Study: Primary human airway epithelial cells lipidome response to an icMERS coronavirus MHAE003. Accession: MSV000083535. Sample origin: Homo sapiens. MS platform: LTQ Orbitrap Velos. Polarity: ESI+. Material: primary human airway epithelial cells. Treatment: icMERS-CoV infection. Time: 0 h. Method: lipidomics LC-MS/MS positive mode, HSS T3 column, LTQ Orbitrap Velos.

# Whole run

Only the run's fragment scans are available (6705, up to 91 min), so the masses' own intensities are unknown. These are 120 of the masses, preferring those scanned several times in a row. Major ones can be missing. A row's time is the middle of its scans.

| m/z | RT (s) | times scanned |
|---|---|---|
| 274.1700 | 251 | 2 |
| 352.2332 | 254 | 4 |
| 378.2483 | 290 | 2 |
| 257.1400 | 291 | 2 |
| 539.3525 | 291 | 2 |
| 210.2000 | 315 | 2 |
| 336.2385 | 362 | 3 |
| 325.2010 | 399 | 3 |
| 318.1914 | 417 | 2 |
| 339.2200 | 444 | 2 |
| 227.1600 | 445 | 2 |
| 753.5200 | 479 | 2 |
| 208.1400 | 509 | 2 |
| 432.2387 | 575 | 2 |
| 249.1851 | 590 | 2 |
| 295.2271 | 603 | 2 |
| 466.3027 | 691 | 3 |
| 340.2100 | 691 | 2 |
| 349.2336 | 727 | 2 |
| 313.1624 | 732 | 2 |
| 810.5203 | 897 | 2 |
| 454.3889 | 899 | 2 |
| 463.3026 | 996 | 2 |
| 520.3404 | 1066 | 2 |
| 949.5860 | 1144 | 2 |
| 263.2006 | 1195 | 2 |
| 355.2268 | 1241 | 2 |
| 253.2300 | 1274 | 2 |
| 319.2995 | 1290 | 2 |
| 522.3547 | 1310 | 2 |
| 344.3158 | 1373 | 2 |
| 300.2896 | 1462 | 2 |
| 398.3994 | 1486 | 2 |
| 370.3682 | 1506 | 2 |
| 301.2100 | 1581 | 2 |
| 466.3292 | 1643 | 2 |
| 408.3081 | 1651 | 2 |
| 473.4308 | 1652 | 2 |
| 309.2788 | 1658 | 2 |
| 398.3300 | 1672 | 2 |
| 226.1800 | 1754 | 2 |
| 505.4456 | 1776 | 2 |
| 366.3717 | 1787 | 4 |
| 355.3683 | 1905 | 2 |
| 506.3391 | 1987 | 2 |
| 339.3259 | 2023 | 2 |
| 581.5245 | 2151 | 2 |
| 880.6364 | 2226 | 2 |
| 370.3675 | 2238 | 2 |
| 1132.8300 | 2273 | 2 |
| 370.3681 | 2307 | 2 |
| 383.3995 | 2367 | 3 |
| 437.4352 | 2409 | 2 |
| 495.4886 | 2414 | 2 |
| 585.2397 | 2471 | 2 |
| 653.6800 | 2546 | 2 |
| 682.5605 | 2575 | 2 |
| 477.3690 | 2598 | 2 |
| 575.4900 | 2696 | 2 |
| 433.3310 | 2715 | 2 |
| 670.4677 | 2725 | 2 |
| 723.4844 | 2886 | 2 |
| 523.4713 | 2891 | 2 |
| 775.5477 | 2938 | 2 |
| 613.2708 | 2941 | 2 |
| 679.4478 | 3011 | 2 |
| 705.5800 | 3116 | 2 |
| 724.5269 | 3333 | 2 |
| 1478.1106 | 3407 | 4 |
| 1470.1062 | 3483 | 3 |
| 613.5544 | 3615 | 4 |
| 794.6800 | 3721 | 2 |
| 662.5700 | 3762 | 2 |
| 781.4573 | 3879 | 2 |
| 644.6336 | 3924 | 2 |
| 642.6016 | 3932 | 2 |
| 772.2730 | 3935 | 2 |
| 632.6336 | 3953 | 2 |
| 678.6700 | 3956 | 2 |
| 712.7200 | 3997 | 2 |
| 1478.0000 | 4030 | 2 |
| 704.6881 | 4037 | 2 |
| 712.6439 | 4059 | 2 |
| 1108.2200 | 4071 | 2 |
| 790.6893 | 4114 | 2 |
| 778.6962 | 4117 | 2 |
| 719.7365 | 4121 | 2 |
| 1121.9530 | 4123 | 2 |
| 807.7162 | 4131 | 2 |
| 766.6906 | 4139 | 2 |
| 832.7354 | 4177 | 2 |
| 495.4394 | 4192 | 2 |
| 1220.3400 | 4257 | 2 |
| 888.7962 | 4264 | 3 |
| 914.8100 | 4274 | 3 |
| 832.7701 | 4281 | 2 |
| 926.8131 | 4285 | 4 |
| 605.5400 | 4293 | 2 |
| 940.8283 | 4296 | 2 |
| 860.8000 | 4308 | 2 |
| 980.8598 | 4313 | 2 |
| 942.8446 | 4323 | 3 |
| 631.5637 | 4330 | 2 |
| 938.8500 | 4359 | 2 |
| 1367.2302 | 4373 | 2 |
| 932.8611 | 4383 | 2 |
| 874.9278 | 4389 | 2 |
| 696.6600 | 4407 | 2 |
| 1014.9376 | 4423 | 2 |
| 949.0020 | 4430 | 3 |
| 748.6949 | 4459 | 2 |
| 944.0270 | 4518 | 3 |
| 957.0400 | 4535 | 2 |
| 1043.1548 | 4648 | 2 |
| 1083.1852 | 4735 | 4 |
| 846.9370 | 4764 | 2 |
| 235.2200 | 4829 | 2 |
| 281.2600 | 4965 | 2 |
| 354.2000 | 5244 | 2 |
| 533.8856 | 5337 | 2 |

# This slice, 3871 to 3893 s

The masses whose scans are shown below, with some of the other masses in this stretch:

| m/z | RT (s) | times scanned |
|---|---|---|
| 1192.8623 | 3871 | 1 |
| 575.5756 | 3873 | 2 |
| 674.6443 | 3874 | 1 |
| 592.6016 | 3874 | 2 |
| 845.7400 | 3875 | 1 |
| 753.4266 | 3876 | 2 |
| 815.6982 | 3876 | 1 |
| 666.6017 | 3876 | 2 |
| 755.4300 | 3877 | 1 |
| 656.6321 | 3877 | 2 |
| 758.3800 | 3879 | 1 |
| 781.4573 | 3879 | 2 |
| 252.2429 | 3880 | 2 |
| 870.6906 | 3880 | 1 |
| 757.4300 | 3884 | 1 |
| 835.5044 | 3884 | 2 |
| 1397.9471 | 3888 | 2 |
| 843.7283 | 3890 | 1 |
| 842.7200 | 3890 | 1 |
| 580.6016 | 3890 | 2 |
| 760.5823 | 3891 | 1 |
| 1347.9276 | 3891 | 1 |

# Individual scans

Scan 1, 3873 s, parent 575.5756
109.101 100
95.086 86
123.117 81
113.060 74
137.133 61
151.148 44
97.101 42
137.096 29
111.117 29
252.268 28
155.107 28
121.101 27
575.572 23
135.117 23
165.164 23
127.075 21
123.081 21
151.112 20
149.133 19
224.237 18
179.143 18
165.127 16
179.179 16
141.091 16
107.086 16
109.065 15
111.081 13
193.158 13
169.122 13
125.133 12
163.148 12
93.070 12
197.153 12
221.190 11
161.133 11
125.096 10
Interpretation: Assigned product ions: 151.148 C11H19+, 137.133 C10H17+, 123.117 C9H15+, 113.060 C6H9O2+, 109.101 C8H13+, 95.086 C7H11+. Best ion formula, uncertain: C39H75O2+. Estimated probability 0.56.

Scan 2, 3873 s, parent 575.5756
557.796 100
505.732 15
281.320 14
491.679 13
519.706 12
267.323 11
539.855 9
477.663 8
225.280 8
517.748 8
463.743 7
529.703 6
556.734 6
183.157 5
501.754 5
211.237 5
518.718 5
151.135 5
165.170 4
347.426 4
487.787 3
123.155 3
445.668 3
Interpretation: Ion formula C39H75O2+; adduct and structure open. Another ion of the same compound would help confirm this. Much of the strong signal is not assigned to this ion.

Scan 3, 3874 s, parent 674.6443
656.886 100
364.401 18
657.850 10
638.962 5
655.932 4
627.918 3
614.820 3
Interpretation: Ion formula C44H84NO3+; adduct and structure open. This scan alone may not settle the call.

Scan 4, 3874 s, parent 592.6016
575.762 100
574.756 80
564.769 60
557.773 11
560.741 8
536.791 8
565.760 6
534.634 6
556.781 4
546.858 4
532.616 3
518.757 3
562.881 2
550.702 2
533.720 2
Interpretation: Ion formula C39H78NO2+; adduct and structure open. This scan alone may not settle the call.

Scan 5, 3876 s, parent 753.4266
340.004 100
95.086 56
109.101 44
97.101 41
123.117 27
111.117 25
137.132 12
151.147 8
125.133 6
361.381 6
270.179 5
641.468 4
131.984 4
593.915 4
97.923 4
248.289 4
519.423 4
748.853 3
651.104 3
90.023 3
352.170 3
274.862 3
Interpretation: Fragments with one fitting formula: 123.117 C9H15+, 111.117 C8H15+, 109.101 C8H13+, 97.101 C7H13+, 95.086 C7H11+. No formula scored well. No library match.

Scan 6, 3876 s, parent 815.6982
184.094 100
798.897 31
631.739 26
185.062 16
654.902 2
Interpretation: Best ion formula, uncertain: C47H96N2O6P+.

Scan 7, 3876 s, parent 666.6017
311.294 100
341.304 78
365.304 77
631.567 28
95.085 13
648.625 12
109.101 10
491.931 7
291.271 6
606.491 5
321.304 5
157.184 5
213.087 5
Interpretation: Fragment formulas: 365.304 C23H41O3+, 341.304 C21H41O3+, 311.294 C20H39O2+. Lipid: DG 18:0_20:2 (C41H76O5, [M+NH4]+).

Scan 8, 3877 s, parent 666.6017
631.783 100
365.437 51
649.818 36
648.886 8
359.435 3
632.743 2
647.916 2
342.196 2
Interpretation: Ion formula C41H80NO5+; adduct and structure open. This scan alone may not settle the call. Much of the strong signal is not assigned to this ion.

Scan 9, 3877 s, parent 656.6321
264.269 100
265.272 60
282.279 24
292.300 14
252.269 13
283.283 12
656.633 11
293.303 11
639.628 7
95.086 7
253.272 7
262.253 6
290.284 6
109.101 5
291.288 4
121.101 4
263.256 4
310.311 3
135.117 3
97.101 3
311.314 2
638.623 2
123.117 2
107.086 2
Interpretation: Fragment formulas: 292.300 C20H38N+, 282.279 C18H36NO+, 264.269 C18H34N+, 262.253 C18H32N+, 252.269 C17H34N+, 95.086 C7H11+. Best ion formula, uncertain: C44H82NO2+. Estimated probability 0.83.

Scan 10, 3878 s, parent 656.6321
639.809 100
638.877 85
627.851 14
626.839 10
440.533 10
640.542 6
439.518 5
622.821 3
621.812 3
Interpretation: Best ion formula, uncertain: C44H82NO2+. This scan alone may not settle the call. Much of the strong signal is not assigned to this ion.

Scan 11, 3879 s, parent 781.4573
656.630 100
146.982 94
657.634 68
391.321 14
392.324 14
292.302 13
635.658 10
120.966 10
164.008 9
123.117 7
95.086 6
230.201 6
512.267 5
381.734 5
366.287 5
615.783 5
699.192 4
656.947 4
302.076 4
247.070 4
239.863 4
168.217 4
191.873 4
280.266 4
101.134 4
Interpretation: Fragments with one fitting formula: 123.117 C9H15+, 95.086 C7H11+. No formula scored well. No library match.

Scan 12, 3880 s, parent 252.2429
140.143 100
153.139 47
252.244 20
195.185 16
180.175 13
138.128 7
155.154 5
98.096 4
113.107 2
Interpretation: Assigned ions: 195.185 C12H23N2+, 180.175 C12H22N+, 155.154 C9H19N2+, 153.139 C9H17N2+, 140.143 C9H18N+, 138.128 C9H16N+. Ion C15H30N3+, likely [M+H]+ of C15H29N3; structure open. Estimated probability 0.98.

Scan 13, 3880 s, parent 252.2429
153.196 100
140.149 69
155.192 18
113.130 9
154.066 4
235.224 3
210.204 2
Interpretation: Best ion formula, uncertain: C15H30N3+. This scan alone may not settle the call. Much of the strong signal is not assigned to this ion.

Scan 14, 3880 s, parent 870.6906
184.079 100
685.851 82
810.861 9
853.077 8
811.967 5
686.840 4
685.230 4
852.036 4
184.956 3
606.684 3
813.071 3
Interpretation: Best ion formula, uncertain: C50H97NO8P+. Much of the strong signal is not assigned to this ion.

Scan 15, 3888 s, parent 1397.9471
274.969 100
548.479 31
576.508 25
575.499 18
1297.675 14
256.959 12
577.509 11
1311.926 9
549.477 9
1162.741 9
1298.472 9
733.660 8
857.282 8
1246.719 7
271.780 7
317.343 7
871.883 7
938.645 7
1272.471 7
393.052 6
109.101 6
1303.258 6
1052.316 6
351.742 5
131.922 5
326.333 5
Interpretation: Best ion formula, uncertain: C75H138NaO17P2+. What was isolated is the M+2 isotope of that ion. Estimated probability 0.59.

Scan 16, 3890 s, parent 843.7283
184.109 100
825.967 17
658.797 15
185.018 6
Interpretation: Best ion formula, uncertain: C49H100N2O6P+. This scan alone may not settle the call. Estimated probability 0.77.

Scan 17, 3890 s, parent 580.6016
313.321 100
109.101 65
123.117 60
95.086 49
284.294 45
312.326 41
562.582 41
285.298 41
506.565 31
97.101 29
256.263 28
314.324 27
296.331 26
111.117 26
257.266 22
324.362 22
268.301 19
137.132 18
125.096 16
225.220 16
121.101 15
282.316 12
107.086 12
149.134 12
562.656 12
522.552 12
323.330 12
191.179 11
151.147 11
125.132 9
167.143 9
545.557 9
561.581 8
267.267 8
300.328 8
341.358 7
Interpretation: Ion C38H78NO2+, likely [M+H]+ of C38H77NO2; structure open. This scan alone may not settle the call. Estimated probability 0.85.

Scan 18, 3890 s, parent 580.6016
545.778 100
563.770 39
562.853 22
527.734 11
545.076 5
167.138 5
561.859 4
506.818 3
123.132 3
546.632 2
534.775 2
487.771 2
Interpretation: Best ion formula, uncertain: C38H78NO2+. Much of the strong signal is not assigned to this ion.

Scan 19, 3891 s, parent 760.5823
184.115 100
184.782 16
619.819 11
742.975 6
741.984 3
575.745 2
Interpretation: Best ion formula, uncertain: C42H83NO8P+. This scan alone may not settle the call. Much of the strong signal is not assigned to this ion.

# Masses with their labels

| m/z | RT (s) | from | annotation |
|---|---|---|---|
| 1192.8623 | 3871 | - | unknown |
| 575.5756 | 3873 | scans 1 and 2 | tentatively C39H75O2+ |
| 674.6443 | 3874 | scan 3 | probably C44H84NO3+ |
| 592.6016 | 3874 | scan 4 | probably C39H78NO2+ |
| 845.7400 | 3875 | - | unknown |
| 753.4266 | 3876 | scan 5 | unknown |
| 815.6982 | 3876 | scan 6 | tentatively C47H96N2O6P+ |
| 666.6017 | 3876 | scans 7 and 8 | DG 18:0_20:2, C41H76O5 [M+NH4]+ |
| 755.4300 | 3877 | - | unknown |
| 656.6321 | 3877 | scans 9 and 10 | tentatively C44H82NO2+ |
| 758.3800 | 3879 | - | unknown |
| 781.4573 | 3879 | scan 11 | unknown |
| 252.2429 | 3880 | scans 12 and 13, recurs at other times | probably C15H29N3 [M+H]+ (perhaps background, or a peak's tail) |
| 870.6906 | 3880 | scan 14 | tentatively C50H97NO8P+ (the spectrum may be mixed) |
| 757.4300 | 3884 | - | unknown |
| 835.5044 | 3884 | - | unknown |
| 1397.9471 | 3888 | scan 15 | perhaps an isotope peak of C75H138NaO17P2+ |
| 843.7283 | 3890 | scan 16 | tentatively C49H100N2O6P+ |
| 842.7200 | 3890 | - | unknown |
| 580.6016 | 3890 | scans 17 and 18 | probably C38H77NO2 [M+H]+ |
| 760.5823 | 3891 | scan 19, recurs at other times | tentatively C42H83NO8P+ (the spectrum may be mixed) (perhaps background, or a peak's tail) |
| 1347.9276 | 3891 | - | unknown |